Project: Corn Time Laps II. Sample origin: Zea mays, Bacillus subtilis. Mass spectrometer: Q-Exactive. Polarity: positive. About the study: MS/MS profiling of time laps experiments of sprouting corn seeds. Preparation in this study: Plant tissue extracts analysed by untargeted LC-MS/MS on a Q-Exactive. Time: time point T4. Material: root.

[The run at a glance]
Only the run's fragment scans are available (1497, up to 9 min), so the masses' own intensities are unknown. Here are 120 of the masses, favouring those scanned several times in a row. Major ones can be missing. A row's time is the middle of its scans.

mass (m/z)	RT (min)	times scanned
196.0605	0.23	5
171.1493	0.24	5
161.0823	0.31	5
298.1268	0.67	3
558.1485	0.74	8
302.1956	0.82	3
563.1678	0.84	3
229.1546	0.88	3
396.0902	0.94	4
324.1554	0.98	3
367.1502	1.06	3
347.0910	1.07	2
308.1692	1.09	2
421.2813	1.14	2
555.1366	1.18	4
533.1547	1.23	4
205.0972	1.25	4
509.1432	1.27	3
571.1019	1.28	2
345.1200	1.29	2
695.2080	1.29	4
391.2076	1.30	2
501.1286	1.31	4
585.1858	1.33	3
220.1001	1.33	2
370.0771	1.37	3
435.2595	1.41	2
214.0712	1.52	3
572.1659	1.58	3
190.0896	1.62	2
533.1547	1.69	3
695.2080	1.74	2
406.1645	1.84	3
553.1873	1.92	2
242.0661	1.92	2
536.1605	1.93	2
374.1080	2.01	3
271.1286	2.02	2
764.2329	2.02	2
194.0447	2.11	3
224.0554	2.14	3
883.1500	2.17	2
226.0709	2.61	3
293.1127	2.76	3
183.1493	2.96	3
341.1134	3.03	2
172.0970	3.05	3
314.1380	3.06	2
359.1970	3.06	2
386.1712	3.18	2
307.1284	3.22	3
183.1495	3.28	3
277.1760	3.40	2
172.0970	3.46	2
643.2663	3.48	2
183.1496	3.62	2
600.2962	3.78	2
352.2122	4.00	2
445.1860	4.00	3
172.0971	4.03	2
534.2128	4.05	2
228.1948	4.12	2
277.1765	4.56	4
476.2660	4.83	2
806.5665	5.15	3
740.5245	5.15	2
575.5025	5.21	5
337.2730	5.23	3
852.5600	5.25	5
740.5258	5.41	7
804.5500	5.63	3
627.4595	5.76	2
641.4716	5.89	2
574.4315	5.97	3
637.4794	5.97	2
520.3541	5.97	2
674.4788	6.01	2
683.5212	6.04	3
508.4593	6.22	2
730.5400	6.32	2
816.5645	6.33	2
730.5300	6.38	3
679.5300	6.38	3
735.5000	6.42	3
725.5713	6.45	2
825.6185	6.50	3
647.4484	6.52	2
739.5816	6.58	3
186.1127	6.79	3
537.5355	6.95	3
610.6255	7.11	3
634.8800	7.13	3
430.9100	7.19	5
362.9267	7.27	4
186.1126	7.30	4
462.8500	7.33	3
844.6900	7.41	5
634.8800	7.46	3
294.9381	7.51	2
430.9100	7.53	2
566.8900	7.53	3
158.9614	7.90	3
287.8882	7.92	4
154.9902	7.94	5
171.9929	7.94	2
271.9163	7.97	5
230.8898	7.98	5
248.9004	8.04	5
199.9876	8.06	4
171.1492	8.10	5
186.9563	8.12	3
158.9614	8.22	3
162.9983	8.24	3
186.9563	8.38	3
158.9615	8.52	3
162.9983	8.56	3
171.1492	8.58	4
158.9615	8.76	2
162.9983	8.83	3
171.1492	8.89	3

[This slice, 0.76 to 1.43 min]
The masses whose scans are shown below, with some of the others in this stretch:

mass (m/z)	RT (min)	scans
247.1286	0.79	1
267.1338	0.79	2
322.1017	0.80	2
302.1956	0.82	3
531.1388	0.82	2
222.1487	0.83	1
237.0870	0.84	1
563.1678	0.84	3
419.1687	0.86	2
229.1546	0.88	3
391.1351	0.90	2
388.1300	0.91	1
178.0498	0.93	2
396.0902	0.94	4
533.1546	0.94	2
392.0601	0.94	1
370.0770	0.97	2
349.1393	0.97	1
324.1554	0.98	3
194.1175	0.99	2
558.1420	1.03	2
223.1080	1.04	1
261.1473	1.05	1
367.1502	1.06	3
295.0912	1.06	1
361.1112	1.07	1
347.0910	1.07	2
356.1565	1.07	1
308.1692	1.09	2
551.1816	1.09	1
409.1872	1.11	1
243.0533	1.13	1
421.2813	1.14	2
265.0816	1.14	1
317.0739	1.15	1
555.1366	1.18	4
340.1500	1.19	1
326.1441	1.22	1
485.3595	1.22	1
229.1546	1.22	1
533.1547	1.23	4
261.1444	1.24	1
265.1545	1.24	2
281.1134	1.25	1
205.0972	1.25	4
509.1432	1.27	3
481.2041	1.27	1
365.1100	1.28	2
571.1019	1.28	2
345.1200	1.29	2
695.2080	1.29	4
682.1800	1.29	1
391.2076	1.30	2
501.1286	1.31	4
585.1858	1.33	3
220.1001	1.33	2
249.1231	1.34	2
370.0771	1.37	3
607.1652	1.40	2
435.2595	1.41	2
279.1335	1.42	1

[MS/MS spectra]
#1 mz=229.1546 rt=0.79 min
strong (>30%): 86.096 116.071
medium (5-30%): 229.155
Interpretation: C11H21N2O3+; most likely C11H20N2O3 as [M+H]+. No structure assigned. (p = 0.99). Likely class: Carboxylic acids and derivatives.
Candidates for C11H20N2O3 [M+H]+, with the chance of each: H-Ile-Pro-OH, CCC(C)C(N)C(=O)N1CCCC1C(=O)O: 0.29; Leucylproline, CC(C)CC(N)C(=O)N1CCCC1C(=O)O: 0.17; not listed: 0.54
Fragment ions: m/z 229.155 C11H21N2O3+ (precursor); m/z 116.071 C5H10NO2+; m/z 86.096 C5H12N+

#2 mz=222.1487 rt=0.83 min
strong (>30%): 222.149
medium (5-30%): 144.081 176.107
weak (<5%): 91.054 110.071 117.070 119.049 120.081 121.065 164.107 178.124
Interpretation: Composition C13H20NO2+; not identified further. (p = 0.98).
Fragment ions: m/z 222.149 C13H20NO2+ (precursor); m/z 176.107 C11H14NO+; m/z 164.107 C10H14NO+; m/z 144.081 C10H10N+; m/z 121.065 C8H9O+; m/z 120.081 C8H10N+; m/z 119.049 C8H7O+; m/z 117.070 C9H9+; m/z 91.054 C7H7+

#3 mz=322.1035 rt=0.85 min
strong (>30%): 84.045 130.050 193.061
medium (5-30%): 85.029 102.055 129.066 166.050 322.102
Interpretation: Composition C14H16N3O6+; not identified further. (p = 1.00). Likely class: Carboxylic acids and derivatives.
Fragment ions: m/z 322.102 C14H16N3O6+ (precursor); m/z 193.061 C9H9N2O3+; m/z 166.050 C8H8NO3+; m/z 130.050 C5H8NO3+; m/z 129.066 C5H9N2O2+; m/z 102.055 C4H8NO2+; m/z 85.029 C4H5O2+; m/z 84.045 C4H6NO+

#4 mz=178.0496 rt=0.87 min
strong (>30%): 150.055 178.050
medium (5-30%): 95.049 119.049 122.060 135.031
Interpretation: Composition C9H8NO3+; not identified further. Possibly formed in the source. (p = 1.00).
Fragment ions: m/z 178.050 C9H8NO3+ (precursor); m/z 150.055 C8H8NO2+; m/z 122.060 C7H8NO+; m/z 119.049 C8H7O+; m/z 95.049 C6H7O+

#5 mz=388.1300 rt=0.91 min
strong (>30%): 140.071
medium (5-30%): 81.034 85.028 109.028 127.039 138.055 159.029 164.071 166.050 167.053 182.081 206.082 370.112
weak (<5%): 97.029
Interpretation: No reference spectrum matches. No formula scored well. Small ions: 138.055 C7H8NO2+, 85.028 C4H5O2+, 81.034 C5H5O+.

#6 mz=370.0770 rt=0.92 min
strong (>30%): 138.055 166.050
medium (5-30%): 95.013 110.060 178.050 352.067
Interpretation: Composition C15H16NO10+; not identified further. (p = 0.97).
Fragment ions: m/z 352.067 C15H14NO9+; m/z 178.050 C9H8NO3+; m/z 166.050 C8H8NO3+; m/z 138.055 C7H8NO2+; m/z 110.060 C6H8NO+; m/z 95.013 C5H3O2+

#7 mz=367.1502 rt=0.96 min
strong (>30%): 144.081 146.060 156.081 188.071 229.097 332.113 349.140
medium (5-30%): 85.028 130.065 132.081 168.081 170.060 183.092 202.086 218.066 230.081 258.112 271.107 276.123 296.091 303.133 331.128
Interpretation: Level 3: C17H22N2O7 | [M+H]+ | 1-beta-D-Glucopyranosyl-L-tryptophan or isomer | NC(Cc1cn(C2OC(CO)C(O)C(O)C2O)c2ccccc12)C(=O)O.
Fragment ions: m/z 332.113 C17H18NO6+; m/z 303.133 C16H19N2O4+; m/z 276.123 C15H18NO4+; m/z 258.112 C15H16NO3+; m/z 230.081 C13H12NO3+; m/z 229.097 C13H13N2O2+; m/z 218.066 C8H12NO6+; m/z 202.086 C12H12NO2+; m/z 188.071 C11H10NO2+; m/z 183.092 C12H11N2+; m/z 170.060 C11H8NO+; m/z 168.081 C12H10N+; m/z 156.081 C11H10N+; m/z 146.060 C9H8NO+; m/z 144.081 C10H10N+; m/z 132.081 C9H10N+; m/z 130.065 C9H8N+; m/z 85.028 C4H5O2+

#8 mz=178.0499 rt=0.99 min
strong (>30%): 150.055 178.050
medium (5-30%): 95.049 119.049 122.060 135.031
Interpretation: Composition C9H8NO3+; not identified further. (p = 1.00).
Fragment ions: m/z 178.050 C9H8NO3+ (precursor); m/z 150.055 C8H8NO2+; m/z 122.060 C7H8NO+; m/z 119.049 C8H7O+; m/z 95.049 C6H7O+

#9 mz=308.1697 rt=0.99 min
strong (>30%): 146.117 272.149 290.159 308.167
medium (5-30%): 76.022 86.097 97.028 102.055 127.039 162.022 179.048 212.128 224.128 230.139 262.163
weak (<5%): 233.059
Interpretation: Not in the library, but it fragments like a known compound (CC(C)CC(NC(C=O)C(O)C(O)C(O)CO)C(=O)O) offset by +14.0157 = +CH2. (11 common, 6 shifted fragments) Ion C13H26NO7+, neutral C13H25NO7. The link is tentative.
Fragment ions: m/z 308.167 C13H26NO7+ (precursor); m/z 290.159 C13H24NO6+; m/z 272.149 C13H22NO5+; m/z 230.139 C11H20NO4+; m/z 224.128 C12H18NO3+; m/z 212.128 C11H18NO3+; m/z 146.117 C7H16NO2+; m/z 127.039 C6H7O3+; m/z 97.028 C5H5O2+; m/z 86.097 C5H12N+

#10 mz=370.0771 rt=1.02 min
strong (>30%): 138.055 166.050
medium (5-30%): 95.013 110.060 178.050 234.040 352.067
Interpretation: Composition C15H16NO10+; not identified further. (p = 0.99).
Fragment ions: m/z 352.067 C15H14NO9+; m/z 234.040 C11H8NO5+; m/z 178.050 C9H8NO3+; m/z 166.050 C8H8NO3+; m/z 138.055 C7H8NO2+; m/z 110.060 C6H8NO+; m/z 95.013 C5H3O2+

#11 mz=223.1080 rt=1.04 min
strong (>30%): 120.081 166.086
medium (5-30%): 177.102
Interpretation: [M+H]+ of Glycyl-L-phenylalanine (C11H14N2O3); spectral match. NCC(=O)NC(Cc1ccccc1)C(=O)O.
Fragment ions: m/z 177.102 C10H13N2O+; m/z 166.086 C9H12NO2+ from *NC(Cc1ccccc1)C(=O)O; m/z 120.081 C8H10N+ phenylalanine immonium

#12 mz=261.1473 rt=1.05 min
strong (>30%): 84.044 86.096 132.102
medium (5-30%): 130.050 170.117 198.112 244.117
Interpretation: [M+H]+ of C11H20N2O5; a weak lead is gamma-Glutamylleucine, CC(C)CC(NC(=O)CCC(N)C(=O)O)C(=O)O or something close to it. (p = 0.66).
Candidates for C11H20N2O5 [M+H]+, with the chance of each: gamma-Glutamylleucine, CC(C)CC(NC(=O)CCC(N)C(=O)O)C(=O)O: 0.38; gamma-Glu-Ile, CCC(C)C(NC(=O)CCC(N)C(=O)O)C(=O)O: 0.11; 2-[[(4S)-4-amino-4-carboxybutanoyl]amino]hexanoic acid, CCCCC(NC(=O)CCC(N)C(=O)O)C(=O)O: 0.03; not listed: 0.48
Fragment ions: m/z 244.117 C11H18NO5+; m/z 198.112 C10H16NO3+; m/z 170.117 C9H16NO2+; m/z 132.102 C6H14NO2+; m/z 130.050 C5H8NO3+; m/z 86.096 C5H12N+; m/z 84.044 C4H6NO+

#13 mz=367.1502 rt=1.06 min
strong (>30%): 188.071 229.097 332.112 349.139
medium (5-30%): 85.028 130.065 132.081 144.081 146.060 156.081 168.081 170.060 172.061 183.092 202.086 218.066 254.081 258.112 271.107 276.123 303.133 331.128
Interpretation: Tentative: 1-beta-D-Glucopyranosyl-L-tryptophan (C17H22N2O7, [M+H]+), NC(Cc1cn(C2OC(CO)C(O)C(O)C2O)c2ccccc12)C(=O)O, or a close isomer. (Nucleoside and nucleotide analogues).
Fragment ions: m/z 332.112 C17H18NO6+; m/z 303.133 C16H19N2O4+; m/z 276.123 C15H18NO4+; m/z 258.112 C15H16NO3+; m/z 229.097 C13H13N2O2+; m/z 218.066 C8H12NO6+; m/z 202.086 C12H12NO2+; m/z 188.071 C11H10NO2+; m/z 183.092 C12H11N2+; m/z 172.061 C7H10NO4+; m/z 170.060 C11H8NO+; m/z 168.081 C12H10N+; m/z 156.081 C11H10N+; m/z 146.060 C9H8NO+; m/z 144.081 C10H10N+; m/z 132.081 C9H10N+; m/z 130.065 C9H8N+; m/z 85.028 C4H5O2+

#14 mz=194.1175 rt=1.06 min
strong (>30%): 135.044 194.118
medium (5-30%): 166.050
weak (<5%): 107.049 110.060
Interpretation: Composition C11H16NO2+; not identified further. (p = 0.99).
Fragment ions: m/z 194.118 C11H16NO2+ (precursor); m/z 135.044 C8H7O2+; m/z 110.060 C6H8NO+; m/z 107.049 C7H7O+

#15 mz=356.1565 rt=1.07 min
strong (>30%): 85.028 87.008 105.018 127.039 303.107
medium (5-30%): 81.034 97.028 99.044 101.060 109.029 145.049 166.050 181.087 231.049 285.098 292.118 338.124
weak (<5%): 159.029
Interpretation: C13H26NO10+; most likely C13H22O10 as [M+NH4]+. No structure assigned. (p = 0.99).
Fragment ions: m/z 303.107 C13H19O8+; m/z 285.098 C13H17O7+; m/z 166.050 C8H8NO3+; m/z 159.029 C6H7O5+; m/z 145.049 C6H9O4+; m/z 127.039 C6H7O3+; m/z 109.029 C6H5O2+; m/z 105.018 C3H5O4+; m/z 101.060 C5H9O2+; m/z 99.044 C5H7O2+; m/z 97.028 C5H5O2+; m/z 87.008 C3H3O3+; m/z 85.028 C4H5O2+; m/z 81.034 C5H5O+

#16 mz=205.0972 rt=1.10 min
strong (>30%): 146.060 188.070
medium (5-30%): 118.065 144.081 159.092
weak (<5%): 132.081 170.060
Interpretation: [M+H]+, C11H12N2O2, NC(Cc1c[nH]c2ccccc12)C(=O)O, Tryptophan [level 2] The spectrum does not separate it from O=C(O)CNCc1c[nH]c2ccccc12. Compound class: Organoheterocyclic compounds / Indoles and derivatives.
Fragment ions: m/z 188.070 C11H10NO2+; m/z 170.060 C11H8NO+; m/z 159.092 C10H11N2+; m/z 146.060 C9H8NO+; m/z 144.081 C10H10N+; m/z 132.081 C9H10N+; m/z 118.065 C8H8N+

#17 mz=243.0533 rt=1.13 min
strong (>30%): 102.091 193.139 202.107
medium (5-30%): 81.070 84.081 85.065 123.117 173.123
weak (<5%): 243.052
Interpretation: Composition C11H12KN2O2+; not identified further. Another ion of the same compound would help confirm this. Some main peaks are unassigned, so the spectrum may be mixed.

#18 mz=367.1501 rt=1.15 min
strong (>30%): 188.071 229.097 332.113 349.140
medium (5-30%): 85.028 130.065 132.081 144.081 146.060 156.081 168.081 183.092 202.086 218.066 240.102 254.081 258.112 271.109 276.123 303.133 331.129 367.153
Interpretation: [M+H]+ of C17H22N2O7. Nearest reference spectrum 1-beta-D-Glucopyranosyl-L-tryptophan, C1(n2cc(CC(N)C(=O)O)c3ccccc32)OC(CO)C(O)C(O)C1O; the fit is partial, so an isomer is as likely.
Fragment ions: m/z 367.153 C17H23N2O7+ (precursor); m/z 332.113 C17H18NO6+; m/z 303.133 C16H19N2O4+; m/z 276.123 C15H18NO4+; m/z 258.112 C15H16NO3+; m/z 240.102 C15H14NO2+; m/z 229.097 C13H13N2O2+; m/z 218.066 C8H12NO6+; m/z 202.086 C12H12NO2+; m/z 188.071 C11H10NO2+; m/z 183.092 C12H11N2+; m/z 168.081 C12H10N+; m/z 156.081 C11H10N+; m/z 146.060 C9H8NO+; m/z 144.081 C10H10N+; m/z 132.081 C9H10N+; m/z 130.065 C9H8N+; m/z 85.028 C4H5O2+

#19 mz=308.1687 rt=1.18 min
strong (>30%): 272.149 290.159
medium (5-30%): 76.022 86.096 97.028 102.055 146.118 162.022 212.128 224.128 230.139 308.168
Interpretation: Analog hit: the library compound | CC(C)CC(NC(C=O)C(O)C(O)C(O)CO)C(=O)O | [M+H]+ | delta +14.0157 | +CH2. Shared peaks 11, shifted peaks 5. Formula C13H25NO7, [M+H]+. Treat the relationship as a lead only.
Fragment ions: m/z 308.168 C13H26NO7+ (precursor); m/z 290.159 C13H24NO6+; m/z 272.149 C13H22NO5+; m/z 230.139 C11H20NO4+; m/z 224.128 C12H18NO3+; m/z 212.128 C11H18NO3+; m/z 146.118 C7H16NO2+; m/z 97.028 C5H5O2+; m/z 86.096 C5H12N+

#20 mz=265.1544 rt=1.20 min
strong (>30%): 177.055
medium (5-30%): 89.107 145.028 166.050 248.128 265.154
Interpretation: Best structure, with high confidence: Feruloylputrescine, COc1cc(C=CC(=O)NCCCCN)ccc1O (C14H20N2O3, [M+H]+). (p = 0.98).
Candidates for C14H20N2O3 [M+H]+, with the chance of each: Feruloylputrescine, COc1cc(C=CC(=O)NCCCCN)ccc1O: 0.98; not listed: 0.02
Fragment ions: m/z 265.154 C14H21N2O3+ (precursor); m/z 248.128 C14H18NO3+; m/z 177.055 C10H9O3+ feruloyl acylium; m/z 166.050 C8H8NO3+; m/z 145.028 C9H5O2+; m/z 89.107 C4H13N2+ from *NCCCCN

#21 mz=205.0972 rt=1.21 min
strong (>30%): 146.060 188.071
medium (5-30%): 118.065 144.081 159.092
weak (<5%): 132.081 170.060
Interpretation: Putatively Tryptophan (C11H12N2O2, [M+H]+): NC(Cc1c[nH]c2ccccc12)C(=O)O The isomer O=C(O)CNCc1c[nH]c2ccccc12 fits about as well.
Fragment ions: m/z 188.071 C11H10NO2+; m/z 170.060 C11H8NO+; m/z 159.092 C10H11N2+; m/z 146.060 C9H8NO+; m/z 144.081 C10H10N+; m/z 132.081 C9H10N+; m/z 118.065 C8H8N+

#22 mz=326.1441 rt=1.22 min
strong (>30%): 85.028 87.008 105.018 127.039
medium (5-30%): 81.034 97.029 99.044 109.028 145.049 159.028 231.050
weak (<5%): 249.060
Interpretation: C12H24NO9+; most likely C12H20O9 as [M+NH4]+. No structure assigned. (p = 0.99). Likely class: Organooxygen compounds.
Candidates for C12H20O9 [M+NH4]+, with the chance of each: CC(C)OC1OC(COC(=O)CC(=O)O)C(O)C(O)C1O (in silico): 0.15; CCCOC1OC(COC(=O)CC(=O)O)C(O)C(O)C1O (in silico): 0.07; not listed: 0.78
Fragment ions: m/z 249.060 C9H13O8+; m/z 231.050 C9H11O7+; m/z 159.028 C6H7O5+; m/z 145.049 C6H9O4+; m/z 127.039 C6H7O3+; m/z 109.028 C6H5O2+; m/z 105.018 C3H5O4+; m/z 99.044 C5H7O2+; m/z 97.029 C5H5O2+; m/z 87.008 C3H3O3+; m/z 85.028 C4H5O2+; m/z 81.034 C5H5O+

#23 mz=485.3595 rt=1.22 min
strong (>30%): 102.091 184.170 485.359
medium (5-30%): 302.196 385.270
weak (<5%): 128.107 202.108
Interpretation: C26H49N2O6+; most likely C26H48N2O6 as [M+H]+. No structure assigned. (p = 0.98). Likely class: Piperidines.
Candidates for C26H48N2O6 [M+H]+, with the chance of each: CC1(C)CC(OC(=O)CCC(=O)OC2CC(C)(C)N(CCO)C(C)(C)C2)CC(C)(C)N1CCO: 0.49; CCON1C(C)(C)CC(OC(=O)CCC(=O)OC2CC(C)(C)N(OCC)C(C)(C)C2)CC1(C)C: 0.05; not listed: 0.46
Fragment ions: m/z 485.359 C26H49N2O6+ (precursor); m/z 385.270 C20H37N2O5+; m/z 302.196 C15H28NO5+; m/z 202.108 C9H16NO4+; m/z 184.170 C11H22NO+; m/z 128.107 C7H14NO+; m/z 102.091 C5H12NO+

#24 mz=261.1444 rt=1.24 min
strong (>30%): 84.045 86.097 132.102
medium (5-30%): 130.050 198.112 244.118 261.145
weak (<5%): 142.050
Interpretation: Putatively gamma-Glutamylleucine (C11H20N2O5, [M+H]+): CC(C)CC(NC(=O)CCC(N)C(=O)O)C(=O)O No standard was run, so an isomer is possible.
Fragment ions: m/z 261.145 C11H21N2O5+ (precursor); m/z 244.118 C11H18NO5+; m/z 198.112 C10H16NO3+; m/z 142.050 C6H8NO3+; m/z 132.102 C6H14NO2+; m/z 130.050 C5H8NO3+; m/z 86.097 C5H12N+; m/z 84.045 C4H6NO+

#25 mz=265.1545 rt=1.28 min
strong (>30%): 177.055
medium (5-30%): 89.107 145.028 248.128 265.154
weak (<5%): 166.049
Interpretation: Best structure, with high confidence: Feruloylputrescine, COc1cc(C=CC(=O)NCCCCN)ccc1O (C14H20N2O3, [M+H]+). (p = 0.98). Likely class: Cinnamic acids and derivatives.
Candidates for C14H20N2O3 [M+H]+, with the chance of each: Feruloylputrescine, COc1cc(C=CC(=O)NCCCCN)ccc1O: 0.98; not listed: 0.02
Fragment ions: m/z 265.154 C14H21N2O3+ (precursor); m/z 248.128 C14H18NO3+; m/z 177.055 C10H9O3+ feruloyl acylium; m/z 166.049 C8H8NO3+; m/z 145.028 C9H5O2+; m/z 89.107 C4H13N2+ from *NCCCCN

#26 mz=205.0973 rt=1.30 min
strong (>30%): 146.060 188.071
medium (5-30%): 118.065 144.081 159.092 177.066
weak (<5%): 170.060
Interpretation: Level 2: Tryptophan | C11H12N2O2 | [M+H]+ | NC(Cc1c[nH]c2ccccc12)C(=O)O Ambiguous: O=C(O)CNCc1c[nH]c2ccccc12 fits too. (Organoheterocyclic compounds > Indoles and derivatives).
Fragment ions: m/z 188.071 C11H10NO2+; m/z 170.060 C11H8NO+; m/z 159.092 C10H11N2+; m/z 146.060 C9H8NO+; m/z 144.081 C10H10N+; m/z 118.065 C8H8N+

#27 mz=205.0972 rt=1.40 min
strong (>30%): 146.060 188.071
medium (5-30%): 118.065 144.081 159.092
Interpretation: Tryptophan, C11H12N2O2, [M+H]+, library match (level 2). SMILES NC(Cc1c[nH]c2ccccc12)C(=O)O The isomer O=C(O)CNCc1c[nH]c2ccccc12 fits about as well.
Fragment ions: m/z 188.071 C11H10NO2+; m/z 159.092 C10H11N2+; m/z 146.060 C9H8NO+; m/z 144.081 C10H10N+; m/z 118.065 C8H8N+

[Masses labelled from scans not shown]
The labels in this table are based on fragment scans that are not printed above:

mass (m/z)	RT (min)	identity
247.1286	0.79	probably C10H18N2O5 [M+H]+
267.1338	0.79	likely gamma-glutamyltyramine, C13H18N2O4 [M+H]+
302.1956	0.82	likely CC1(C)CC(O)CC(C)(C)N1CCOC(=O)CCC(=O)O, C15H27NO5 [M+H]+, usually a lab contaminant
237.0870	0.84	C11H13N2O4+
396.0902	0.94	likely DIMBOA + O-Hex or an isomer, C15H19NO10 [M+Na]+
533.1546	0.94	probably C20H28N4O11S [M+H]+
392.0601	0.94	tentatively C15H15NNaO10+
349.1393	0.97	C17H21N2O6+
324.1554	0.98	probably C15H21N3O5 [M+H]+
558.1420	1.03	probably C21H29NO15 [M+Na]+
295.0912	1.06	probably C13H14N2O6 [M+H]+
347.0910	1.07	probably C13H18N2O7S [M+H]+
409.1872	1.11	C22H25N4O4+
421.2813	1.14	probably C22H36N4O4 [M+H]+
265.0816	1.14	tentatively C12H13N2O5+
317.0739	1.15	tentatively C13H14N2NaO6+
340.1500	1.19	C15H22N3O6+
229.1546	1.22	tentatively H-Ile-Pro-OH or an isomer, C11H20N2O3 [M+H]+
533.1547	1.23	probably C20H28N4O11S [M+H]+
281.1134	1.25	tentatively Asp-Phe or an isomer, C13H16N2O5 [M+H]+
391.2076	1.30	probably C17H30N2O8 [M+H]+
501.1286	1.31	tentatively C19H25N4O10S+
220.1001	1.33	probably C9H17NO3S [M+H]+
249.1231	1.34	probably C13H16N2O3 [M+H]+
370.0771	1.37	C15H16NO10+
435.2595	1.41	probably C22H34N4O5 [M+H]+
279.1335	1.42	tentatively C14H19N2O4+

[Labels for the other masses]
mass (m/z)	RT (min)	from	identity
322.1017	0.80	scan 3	C14H16N3O6+
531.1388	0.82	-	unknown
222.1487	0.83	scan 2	C13H20NO2+
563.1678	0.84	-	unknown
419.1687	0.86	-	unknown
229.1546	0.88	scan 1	probably C11H20N2O3 [M+H]+
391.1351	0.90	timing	probably [M+NH4]+ of the molecule that gives 396.0902 (likely DIMBOA + O-Hex or an isomer)
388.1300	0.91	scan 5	unknown
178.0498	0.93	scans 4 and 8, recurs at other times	C9H8NO3+ (perhaps background, or a peak's tail)
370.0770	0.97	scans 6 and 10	C15H16NO10+
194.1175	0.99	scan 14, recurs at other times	C11H16NO2+ (perhaps background, or a peak's tail)
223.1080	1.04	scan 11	putatively Glycyl-L-phenylalanine, C11H14N2O3 [M+H]+
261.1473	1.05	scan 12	tentatively gamma-Glutamylleucine or an isomer, C11H20N2O5 [M+H]+
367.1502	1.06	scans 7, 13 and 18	tentatively 1-beta-D-Glucopyranosyl-L-tryptophan or an isomer, C17H22N2O7 [M+H]+
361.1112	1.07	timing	probably [M+Na]+ of the molecule that gives 356.1565 (C13H22O10)
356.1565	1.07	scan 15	probably C13H22O10 [M+NH4]+
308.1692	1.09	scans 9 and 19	probably C13H25NO7 [M+H]+
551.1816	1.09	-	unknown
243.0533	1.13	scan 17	probably C11H12KN2O2+ (the spectrum may be mixed)
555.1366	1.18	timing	probably [M+Na]+ of the molecule that gives 533.1547 (C20H28N4O11S)
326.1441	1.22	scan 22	probably C12H20O9 [M+NH4]+
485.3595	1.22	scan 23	probably C26H48N2O6 [M+H]+
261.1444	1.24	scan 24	putatively gamma-Glutamylleucine or an isomer, C11H20N2O5 [M+H]+
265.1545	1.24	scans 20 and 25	Feruloylputrescine, C14H20N2O3 [M+H]+
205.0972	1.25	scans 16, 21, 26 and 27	putatively Tryptophan or an isomer, C11H12N2O2 [M+H]+
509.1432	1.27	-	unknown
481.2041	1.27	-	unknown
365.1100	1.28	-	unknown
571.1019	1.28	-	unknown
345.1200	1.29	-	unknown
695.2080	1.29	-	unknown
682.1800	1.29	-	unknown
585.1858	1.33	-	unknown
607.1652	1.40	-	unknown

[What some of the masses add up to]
- At 0.94 min, 2 masses probably come from one molecule, likely DIMBOA + O-Hex or an isomer (C15H19NO10): 396.0902 [M+Na]+ and 391.1351 [M+NH4]+.
- At 1.07 min, 2 masses probably come from one molecule, C13H22O10: 356.1565 [M+NH4]+ and 361.1112 [M+Na]+.
- At 1.23 min, 2 masses probably come from one molecule, C20H28N4O11S: 533.1547 [M+H]+ and 555.1366 [M+Na]+.